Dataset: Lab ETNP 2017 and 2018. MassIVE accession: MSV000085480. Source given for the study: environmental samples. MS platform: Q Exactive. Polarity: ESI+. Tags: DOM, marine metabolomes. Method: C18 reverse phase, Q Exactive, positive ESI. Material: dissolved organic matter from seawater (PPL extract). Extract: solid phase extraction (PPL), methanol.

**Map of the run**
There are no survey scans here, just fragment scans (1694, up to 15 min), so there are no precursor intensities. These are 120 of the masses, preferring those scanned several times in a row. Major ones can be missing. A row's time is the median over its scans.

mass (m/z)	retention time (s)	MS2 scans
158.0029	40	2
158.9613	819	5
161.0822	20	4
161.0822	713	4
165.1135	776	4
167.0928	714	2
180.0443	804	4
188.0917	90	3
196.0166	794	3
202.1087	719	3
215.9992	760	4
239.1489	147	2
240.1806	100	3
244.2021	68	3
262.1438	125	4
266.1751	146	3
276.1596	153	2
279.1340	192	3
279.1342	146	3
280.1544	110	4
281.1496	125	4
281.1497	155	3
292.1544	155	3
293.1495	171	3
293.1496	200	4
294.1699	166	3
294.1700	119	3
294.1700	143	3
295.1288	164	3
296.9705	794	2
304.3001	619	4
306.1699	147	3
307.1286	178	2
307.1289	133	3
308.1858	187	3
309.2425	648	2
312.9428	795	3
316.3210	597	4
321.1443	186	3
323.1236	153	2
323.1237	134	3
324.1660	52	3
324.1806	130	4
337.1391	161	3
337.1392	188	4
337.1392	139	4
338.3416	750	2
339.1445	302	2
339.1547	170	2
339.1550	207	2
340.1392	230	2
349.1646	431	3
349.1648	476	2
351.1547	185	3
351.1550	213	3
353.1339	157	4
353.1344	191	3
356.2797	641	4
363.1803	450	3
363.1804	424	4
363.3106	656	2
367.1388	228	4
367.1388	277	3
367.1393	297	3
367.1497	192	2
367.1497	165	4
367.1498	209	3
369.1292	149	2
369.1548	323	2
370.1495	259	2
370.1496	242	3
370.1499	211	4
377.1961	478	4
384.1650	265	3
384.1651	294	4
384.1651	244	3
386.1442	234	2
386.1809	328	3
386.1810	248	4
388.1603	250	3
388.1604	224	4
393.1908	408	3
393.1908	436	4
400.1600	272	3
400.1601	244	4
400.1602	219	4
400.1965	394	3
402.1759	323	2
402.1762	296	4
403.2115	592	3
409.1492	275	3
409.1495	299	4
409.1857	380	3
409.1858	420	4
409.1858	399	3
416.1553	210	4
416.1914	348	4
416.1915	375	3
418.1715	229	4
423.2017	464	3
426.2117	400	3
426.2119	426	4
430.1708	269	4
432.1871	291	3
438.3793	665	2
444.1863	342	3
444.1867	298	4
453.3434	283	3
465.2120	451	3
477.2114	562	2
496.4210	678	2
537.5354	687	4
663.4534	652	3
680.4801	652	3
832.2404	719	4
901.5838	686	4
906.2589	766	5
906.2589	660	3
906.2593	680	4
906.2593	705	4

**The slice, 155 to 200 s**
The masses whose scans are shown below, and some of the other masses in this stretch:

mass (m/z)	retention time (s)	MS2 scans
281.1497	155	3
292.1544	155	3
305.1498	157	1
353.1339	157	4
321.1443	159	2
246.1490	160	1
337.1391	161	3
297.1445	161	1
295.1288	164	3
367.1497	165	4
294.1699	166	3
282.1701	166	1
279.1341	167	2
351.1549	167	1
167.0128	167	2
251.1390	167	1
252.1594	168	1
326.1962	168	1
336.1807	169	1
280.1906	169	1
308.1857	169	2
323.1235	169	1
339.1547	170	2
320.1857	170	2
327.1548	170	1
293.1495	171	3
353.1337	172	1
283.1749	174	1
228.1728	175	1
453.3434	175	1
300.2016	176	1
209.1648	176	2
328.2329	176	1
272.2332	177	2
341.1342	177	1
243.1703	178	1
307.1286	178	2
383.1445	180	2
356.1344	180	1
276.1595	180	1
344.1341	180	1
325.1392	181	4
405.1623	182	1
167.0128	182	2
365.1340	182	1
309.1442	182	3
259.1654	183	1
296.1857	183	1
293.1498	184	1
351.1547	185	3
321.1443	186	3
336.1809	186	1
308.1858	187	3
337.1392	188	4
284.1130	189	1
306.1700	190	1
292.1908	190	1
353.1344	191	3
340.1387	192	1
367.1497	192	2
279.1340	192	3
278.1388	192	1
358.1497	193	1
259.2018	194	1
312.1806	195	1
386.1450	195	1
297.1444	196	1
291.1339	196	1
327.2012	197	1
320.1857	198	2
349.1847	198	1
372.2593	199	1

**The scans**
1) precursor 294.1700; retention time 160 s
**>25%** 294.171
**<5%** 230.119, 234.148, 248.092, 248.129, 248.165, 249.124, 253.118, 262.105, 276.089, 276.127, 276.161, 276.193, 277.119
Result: Best ion formula, uncertain: C16H24NO4+.

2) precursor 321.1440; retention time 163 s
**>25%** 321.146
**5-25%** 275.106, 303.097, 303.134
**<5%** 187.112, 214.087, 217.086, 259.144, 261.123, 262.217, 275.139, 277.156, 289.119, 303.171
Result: The ion is C16H21N2O5+. A better scan would help confirm this. (p = 0.94).
Peak assignments: 187.112 C13H15O+; 214.087 C13H12NO2+; 217.086 C13H13O3+; 259.144 C15H19N2O2+ (CH2O3 lost); 261.123 C14H17N2O3+ (C2H4O2 lost); 275.139 C15H19N2O3+ (CH2O2 lost); 277.156 C15H21N2O3+ (CO2 lost); 289.119 C15H17N2O4+ (CH4O lost); 303.134 C16H19N2O4+ (H2O lost); 321.146 C16H21N2O5+ precursor

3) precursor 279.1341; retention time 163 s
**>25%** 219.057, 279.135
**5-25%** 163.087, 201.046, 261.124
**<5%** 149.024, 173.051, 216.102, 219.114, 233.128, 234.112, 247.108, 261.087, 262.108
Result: The ion is C14H19N2O4+. A better scan would help confirm this.

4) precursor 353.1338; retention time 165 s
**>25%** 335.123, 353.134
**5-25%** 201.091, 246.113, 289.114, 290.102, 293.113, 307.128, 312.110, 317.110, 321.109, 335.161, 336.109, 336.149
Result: Best ion formula, uncertain: C16H21N2O7+.

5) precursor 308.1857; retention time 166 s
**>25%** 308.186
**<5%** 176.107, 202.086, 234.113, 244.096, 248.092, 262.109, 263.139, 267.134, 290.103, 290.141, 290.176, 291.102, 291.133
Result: Best ion formula, uncertain: C17H26NO4+. A better scan would help confirm this.

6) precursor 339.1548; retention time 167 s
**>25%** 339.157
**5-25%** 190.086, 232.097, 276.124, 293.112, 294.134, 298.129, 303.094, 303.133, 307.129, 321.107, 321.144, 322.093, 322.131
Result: The ion is C16H23N2O6+. (p = 0.94).
Peak assignments: 190.086 C11H12NO2+; 232.097 C13H14NO3+; 276.124 C15H18NO4+ (CH5NO2 lost); 294.134 C15H20NO5+ (CH3NO lost); 298.129 C14H20NO6+ (C2H3N lost); 307.129 C15H19N2O5+ (CH4O lost); 321.144 C16H21N2O5+ (H2O lost); 339.157 C16H23N2O6+ precursor

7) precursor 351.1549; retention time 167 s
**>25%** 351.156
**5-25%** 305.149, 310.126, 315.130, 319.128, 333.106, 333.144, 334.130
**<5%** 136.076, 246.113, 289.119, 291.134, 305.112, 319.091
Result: Best ion formula, uncertain: C17H23N2O6+. (p = 0.75).
Peak assignments: 136.076 C8H10NO+; 246.113 C14H16NO3+; 289.119 C15H17N2O4+ (C2H6O2 lost); 291.134 C15H19N2O4+ (C2H4O2 lost); 305.149 C16H21N2O4+ (CH2O2 lost); 319.128 C16H19N2O5+ (CH4O lost); 333.144 C17H21N2O5+ (H2O lost); 334.130 C17H20NO6+ (NH3 lost); 351.156 C17H23N2O6+ precursor

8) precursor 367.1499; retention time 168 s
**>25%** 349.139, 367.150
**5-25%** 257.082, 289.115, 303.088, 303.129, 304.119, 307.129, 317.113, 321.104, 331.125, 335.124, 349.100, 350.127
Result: The ion is C17H23N2O7+. A better scan would help confirm this. (p = 0.97).
Peak assignments: 257.082 C15H13O4+; 289.115 C12H19NO7+•; 304.119 C16H18NO5+ (CH5NO2 lost); 307.129 C15H19N2O5+ (C2H4O2 lost); 317.113 C16H17N2O5+; 335.124 C16H19N2O6+ (CH4O lost); 349.139 C17H21N2O6+ (H2O lost); 367.150 C17H23N2O7+ precursor

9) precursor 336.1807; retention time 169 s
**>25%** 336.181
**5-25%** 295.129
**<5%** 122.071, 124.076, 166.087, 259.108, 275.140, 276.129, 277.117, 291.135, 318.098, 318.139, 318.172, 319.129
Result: Best ion formula, uncertain: C18H26NO5+.

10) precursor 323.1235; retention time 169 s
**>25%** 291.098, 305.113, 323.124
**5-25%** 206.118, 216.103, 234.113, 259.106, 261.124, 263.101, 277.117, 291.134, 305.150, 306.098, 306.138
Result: Best ion formula, uncertain: C15H19N2O6+. (p = 0.53).
Peak assignments: 206.118 C12H16NO2+; 216.103 C13H14NO2+; 234.113 C13H16NO3+ (C2H3NO3 lost); 261.124 C14H17N2O3+ (CH2O3 lost); 291.098 C14H15N2O5+ (CH4O lost); 305.113 C15H17N2O5+ (H2O lost); 306.098 C15H16NO6+ (NH3 lost); 323.124 C15H19N2O6+ precursor

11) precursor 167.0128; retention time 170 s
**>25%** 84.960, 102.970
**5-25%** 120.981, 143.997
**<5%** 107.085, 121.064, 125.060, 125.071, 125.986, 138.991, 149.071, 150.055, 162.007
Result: Likely inorganic or metal-containing ion. (p = 0.80)

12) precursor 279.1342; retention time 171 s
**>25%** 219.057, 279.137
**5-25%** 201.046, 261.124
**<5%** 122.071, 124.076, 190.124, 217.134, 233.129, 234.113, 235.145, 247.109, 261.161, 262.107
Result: Best ion formula, uncertain: C14H19N2O4+. A better scan would help confirm this.

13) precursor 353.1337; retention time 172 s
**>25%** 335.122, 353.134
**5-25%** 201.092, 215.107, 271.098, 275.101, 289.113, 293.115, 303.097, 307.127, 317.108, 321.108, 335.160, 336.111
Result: Best ion formula, uncertain: C16H21N2O7+. A better scan would help confirm this.

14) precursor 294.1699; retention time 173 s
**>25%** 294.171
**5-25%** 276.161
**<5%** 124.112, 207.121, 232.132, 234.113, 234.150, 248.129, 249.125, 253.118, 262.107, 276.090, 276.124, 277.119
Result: The ion is C16H24NO4+.

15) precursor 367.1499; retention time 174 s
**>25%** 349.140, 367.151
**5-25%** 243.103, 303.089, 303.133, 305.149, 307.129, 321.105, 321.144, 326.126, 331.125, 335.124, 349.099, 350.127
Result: Best ion formula, uncertain: C17H23N2O7+. A better scan would help confirm this. (p = 0.82).
Peak assignments: 307.129 C15H19N2O5+ (C2H4O2 lost); 321.144 C16H21N2O5+ (CH2O2 lost); 335.124 C16H19N2O6+ (CH4O lost); 349.140 C17H21N2O6+ (H2O lost); 367.151 C17H23N2O7+ precursor

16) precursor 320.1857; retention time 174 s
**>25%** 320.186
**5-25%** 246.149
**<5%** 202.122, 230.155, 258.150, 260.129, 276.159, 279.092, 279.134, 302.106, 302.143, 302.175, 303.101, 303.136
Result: Best ion formula, uncertain: C18H26NO4+.

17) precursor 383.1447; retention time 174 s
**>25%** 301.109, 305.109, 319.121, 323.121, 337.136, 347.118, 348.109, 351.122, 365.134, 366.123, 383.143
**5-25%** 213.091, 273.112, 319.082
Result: Best ion formula, uncertain: C17H23N2O8+. (p = 0.79).
Peak assignments: 213.091 C14H13O2+; 273.112 C16H17O4+; 319.082 C16H15O7+; 365.134 C17H21N2O7+ (H2O lost); 383.143 C17H23N2O8+ precursor

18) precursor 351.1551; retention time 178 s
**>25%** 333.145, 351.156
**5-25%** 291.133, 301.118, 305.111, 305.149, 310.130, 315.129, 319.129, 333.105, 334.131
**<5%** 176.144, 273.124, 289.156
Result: Best ion formula, uncertain: C17H23N2O6+. (p = 0.85).
Peak assignments: 176.144 C12H18N+; 273.124 C15H17N2O3+ (C2H6O3 lost); 289.156 C16H21N2O3+ (CH2O3 lost); 291.133 C15H19N2O4+ (C2H4O2 lost); 301.118 C16H17N2O4+; 319.129 C16H19N2O5+ (CH4O lost); 333.145 C17H21N2O5+ (H2O lost); 351.156 C17H23N2O6+ precursor

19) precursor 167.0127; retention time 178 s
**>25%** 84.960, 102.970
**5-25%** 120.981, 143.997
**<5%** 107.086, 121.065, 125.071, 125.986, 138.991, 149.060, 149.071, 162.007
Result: Likely inorganic or metal-containing ion. (p = 0.80)

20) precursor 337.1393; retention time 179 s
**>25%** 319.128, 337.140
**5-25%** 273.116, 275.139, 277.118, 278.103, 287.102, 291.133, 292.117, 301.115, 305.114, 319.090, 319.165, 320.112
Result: Best ion formula, uncertain: C16H21N2O6+. (p = 0.90).
Peak assignments: 275.139 C15H19N2O3+ (CH2O3 lost); 277.118 C14H17N2O4+ (C2H4O2 lost); 278.103 C14H16NO5+ (C2H5NO lost); 287.102 C15H15N2O4+; 291.133 C15H19N2O4+ (CH2O2 lost); 305.114 C15H17N2O5+ (CH4O lost); 319.128 C16H19N2O5+ (H2O lost); 337.140 C16H21N2O6+ precursor

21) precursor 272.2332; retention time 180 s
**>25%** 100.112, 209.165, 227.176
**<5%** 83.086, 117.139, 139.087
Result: Precursor loses C2H7N to 227.176. Formula candidates: C14H30N3O2+ 0.88. The first would be C14H29N3O2 as [M+H]+. Assuming C14H30N3O2+: fragments: 227.176 C12H23N2O2+, 209.165 C12H21N2O+, 100.112 C6H14N+. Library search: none.

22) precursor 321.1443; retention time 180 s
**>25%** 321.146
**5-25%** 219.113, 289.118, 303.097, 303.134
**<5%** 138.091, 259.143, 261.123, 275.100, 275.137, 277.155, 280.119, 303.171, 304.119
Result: Best ion formula, uncertain: C16H21N2O5+. (p = 0.88).
Peak assignments: 138.091 C8H12NO+; 219.113 C12H15N2O2+; 261.123 C14H17N2O3+ (C2H4O2 lost); 277.155 C15H21N2O3+ (CO2 lost); 289.118 C15H17N2O4+ (CH4O lost); 303.134 C16H19N2O4+ (H2O lost); 321.146 C16H21N2O5+ precursor
Structure candidates for C16H22N2O6 [M+H-H2O]+, most likely first: Pyriferine b, C=C1CCC(OC)C(=O)C1=C(O)C1(C)NC(=O)CCC(N)C(=O)O1 (0.12); none of these (0.88)

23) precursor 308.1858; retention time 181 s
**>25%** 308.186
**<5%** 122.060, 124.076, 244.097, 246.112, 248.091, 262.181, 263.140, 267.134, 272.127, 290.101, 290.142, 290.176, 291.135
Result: The ion is C17H26NO4+. A better scan would help confirm this.

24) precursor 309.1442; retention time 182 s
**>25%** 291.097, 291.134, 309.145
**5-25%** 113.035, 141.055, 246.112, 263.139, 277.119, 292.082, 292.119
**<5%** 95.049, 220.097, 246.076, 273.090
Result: Best ion formula, uncertain: C15H21N2O5+. (p = 0.67).
Peak assignments: 95.049 C6H7O+; 113.035 C4H5N2O2+; 141.055 C7H9O3+; 220.097 C12H14NO3+ (C3H7NO2 lost); 246.076 C13H12NO4+; 246.112 C14H16NO3+ (CH5NO2 lost); 263.139 C14H19N2O3+ (CH2O2 lost); 277.119 C14H17N2O4+ (CH4O lost); 291.134 C15H19N2O4+ (H2O lost); 292.119 C15H18NO5+ (NH3 lost); 309.145 C15H21N2O5+ precursor

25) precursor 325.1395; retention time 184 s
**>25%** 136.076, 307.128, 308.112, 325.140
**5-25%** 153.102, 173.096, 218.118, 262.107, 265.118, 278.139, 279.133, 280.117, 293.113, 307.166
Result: The ion is C15H21N2O6+. (p = 0.99).
Peak assignments: 136.076 C8H10NO+; 153.102 C8H13N2O+; 173.096 C12H13O+; 218.118 C13H16NO2+; 262.107 C14H16NO4+ (CH5NO2 lost); 265.118 C13H17N2O4+ (C2H4O2 lost); 293.113 C14H17N2O5+ (CH4O lost); 325.140 C15H21N2O6+ precursor

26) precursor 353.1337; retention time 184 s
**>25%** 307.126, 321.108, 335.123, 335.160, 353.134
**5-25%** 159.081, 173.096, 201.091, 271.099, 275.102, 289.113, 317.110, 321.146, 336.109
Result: Best ion formula, uncertain: C16H21N2O7+. (p = 0.53).
Peak assignments: 159.081 C11H11O+; 173.096 C12H13O+; 201.091 C13H13O2+; 321.108 C15H17N2O6+ (CH4O lost); 336.109 C16H18NO7+ (NH3 lost); 353.134 C16H21N2O7+ precursor

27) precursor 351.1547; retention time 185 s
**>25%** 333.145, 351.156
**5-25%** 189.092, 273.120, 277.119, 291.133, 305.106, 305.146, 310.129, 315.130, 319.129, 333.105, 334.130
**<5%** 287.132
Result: Best ion formula, uncertain: C17H23N2O6+. (p = 0.78).
Peak assignments: 189.092 C12H13O2+; 277.119 C14H17N2O4+ (C3H6O2 lost); 291.133 C15H19N2O4+ (C2H4O2 lost); 310.129 C15H20NO6+ (C2H3N lost); 319.129 C16H19N2O5+ (CH4O lost); 333.145 C17H21N2O5+ (H2O lost); 351.156 C17H23N2O6+ precursor

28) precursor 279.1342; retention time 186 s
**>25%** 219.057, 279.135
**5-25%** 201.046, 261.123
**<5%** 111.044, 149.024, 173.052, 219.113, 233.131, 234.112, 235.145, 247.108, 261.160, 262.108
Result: The ion is C14H19N2O4+. A better scan would help confirm this.

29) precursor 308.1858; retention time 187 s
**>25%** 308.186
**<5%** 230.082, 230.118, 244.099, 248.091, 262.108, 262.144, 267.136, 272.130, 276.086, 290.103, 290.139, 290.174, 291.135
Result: Ion C17H26NO4+, likely [M+H]+ of C17H25NO4; structure open.

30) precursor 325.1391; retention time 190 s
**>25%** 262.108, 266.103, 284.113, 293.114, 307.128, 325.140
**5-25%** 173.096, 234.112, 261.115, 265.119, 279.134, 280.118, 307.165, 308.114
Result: Best ion formula, uncertain: C15H21N2O6+. (p = 0.81).
Peak assignments: 173.096 C12H13O+; 234.112 C13H16NO3+ (C2H5NO3 lost); 262.108 C14H16NO4+ (CH5NO2 lost); 265.119 C13H17N2O4+ (C2H4O2 lost); 266.103 C13H16NO5+ (C2H5NO lost); 279.134 C14H19N2O4+ (CH2O2 lost); 280.118 C14H18NO5+ (CH3NO lost); 284.113 C13H18NO6+ (C2H3N lost); 293.114 C14H17N2O5+ (CH4O lost); 308.114 C15H18NO6+ (NH3 lost); 325.140 C15H21N2O6+ precursor

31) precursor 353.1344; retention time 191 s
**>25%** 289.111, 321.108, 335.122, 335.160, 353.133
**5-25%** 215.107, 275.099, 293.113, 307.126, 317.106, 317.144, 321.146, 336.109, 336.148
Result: Best ion formula, uncertain: C16H21N2O7+. A better scan would help confirm this. (p = 0.72).
Peak assignments: 215.107 C14H15O2+; 275.099 C11H17NO7+•; 293.113 C14H17N2O5+ (C2H4O2 lost); 321.108 C15H17N2O6+ (CH4O lost); 336.109 C16H18NO7+ (NH3 lost); 353.133 C16H21N2O7+ precursor

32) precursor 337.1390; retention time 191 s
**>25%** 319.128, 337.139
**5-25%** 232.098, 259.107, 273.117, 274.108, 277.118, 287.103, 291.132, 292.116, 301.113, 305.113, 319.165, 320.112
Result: Best ion formula, uncertain: C16H21N2O6+. (p = 0.81).
Peak assignments: 232.098 C13H14NO3+; 259.107 C14H15N2O3+ (C2H6O3 lost); 274.108 C15H16NO4+ (CH5NO2 lost); 277.118 C14H17N2O4+ (C2H4O2 lost); 287.103 C15H15N2O4+; 305.113 C15H17N2O5+ (CH4O lost); 320.112 C16H18NO6+ (NH3 lost); 337.139 C16H21N2O6+ precursor

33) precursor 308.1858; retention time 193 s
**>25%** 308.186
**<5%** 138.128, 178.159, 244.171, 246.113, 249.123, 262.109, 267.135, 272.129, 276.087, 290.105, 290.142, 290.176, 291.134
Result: The ion is C17H26NO4+. A better scan would help confirm this.

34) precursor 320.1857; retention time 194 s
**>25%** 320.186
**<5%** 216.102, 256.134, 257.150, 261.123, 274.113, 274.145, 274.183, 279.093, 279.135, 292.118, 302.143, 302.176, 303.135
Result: Best ion formula, uncertain: C18H26NO4+.

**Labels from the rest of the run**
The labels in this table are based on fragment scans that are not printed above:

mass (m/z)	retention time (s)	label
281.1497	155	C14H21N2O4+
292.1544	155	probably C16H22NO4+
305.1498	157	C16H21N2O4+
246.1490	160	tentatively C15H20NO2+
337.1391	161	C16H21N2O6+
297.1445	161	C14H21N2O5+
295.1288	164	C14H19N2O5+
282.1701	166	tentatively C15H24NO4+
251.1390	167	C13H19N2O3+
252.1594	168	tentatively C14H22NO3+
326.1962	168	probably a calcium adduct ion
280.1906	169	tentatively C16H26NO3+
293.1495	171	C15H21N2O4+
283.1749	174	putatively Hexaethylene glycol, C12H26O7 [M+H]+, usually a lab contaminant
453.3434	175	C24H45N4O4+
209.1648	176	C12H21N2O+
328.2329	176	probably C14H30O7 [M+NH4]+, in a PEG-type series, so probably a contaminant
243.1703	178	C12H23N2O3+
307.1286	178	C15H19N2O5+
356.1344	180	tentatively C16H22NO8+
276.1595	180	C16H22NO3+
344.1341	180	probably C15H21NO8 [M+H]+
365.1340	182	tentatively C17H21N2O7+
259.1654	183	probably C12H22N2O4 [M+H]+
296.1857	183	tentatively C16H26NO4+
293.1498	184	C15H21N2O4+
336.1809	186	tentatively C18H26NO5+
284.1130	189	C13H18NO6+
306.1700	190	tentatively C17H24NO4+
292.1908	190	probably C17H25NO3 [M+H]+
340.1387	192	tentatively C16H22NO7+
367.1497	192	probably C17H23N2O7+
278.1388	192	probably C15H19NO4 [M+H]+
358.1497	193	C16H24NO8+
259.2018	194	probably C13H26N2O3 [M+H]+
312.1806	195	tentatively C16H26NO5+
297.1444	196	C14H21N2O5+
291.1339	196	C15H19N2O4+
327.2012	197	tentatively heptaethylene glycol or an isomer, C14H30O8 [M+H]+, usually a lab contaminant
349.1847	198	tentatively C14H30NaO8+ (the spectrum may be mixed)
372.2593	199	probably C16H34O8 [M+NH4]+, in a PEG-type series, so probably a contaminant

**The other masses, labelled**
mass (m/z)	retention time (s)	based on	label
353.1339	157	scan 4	tentatively C16H21N2O7+
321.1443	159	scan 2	probably C16H21N2O5+
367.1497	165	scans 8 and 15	probably C17H23N2O7+
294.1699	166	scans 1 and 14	tentatively C16H24NO4+
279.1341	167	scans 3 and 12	probably C14H19N2O4+
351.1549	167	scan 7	tentatively C17H23N2O6+
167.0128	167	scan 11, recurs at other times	probably an inorganic or metal-containing ion (perhaps background, or a peak's tail)
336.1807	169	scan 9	tentatively C18H26NO5+
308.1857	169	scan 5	tentatively C17H26NO4+
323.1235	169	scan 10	tentatively C15H19N2O6+
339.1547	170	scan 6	C16H23N2O6+
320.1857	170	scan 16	tentatively C18H26NO4+
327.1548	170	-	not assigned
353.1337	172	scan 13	tentatively C16H21N2O7+
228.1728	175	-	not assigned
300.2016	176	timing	probably [M+NH4]+ of the molecule that gives 283.1749 (putatively Hexaethylene glycol), usually a lab contaminant
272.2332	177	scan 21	not assigned
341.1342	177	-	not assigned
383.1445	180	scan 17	tentatively C17H23N2O8+
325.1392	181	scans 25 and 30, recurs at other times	C15H21N2O6+ (perhaps background, or a peak's tail)
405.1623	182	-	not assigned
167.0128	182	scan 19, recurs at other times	probably an inorganic or metal-containing ion (perhaps background, or a peak's tail)
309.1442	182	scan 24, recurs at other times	tentatively C15H21N2O5+ (perhaps background, or a peak's tail)
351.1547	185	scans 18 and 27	tentatively C17H23N2O6+
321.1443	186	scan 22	tentatively C16H21N2O5+
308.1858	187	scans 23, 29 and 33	probably C17H25NO4 [M+H]+
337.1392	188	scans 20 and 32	tentatively C16H21N2O6+
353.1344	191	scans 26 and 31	tentatively C16H21N2O7+
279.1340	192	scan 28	probably C14H19N2O4+
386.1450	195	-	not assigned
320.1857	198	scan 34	tentatively C18H26NO4+

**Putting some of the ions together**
- At 174 s, 2 masses probably come from one molecule, putatively Hexaethylene glycol (C12H26O7), usually a lab contaminant: 283.1749 [M+H]+ and 300.2016 [M+NH4]+.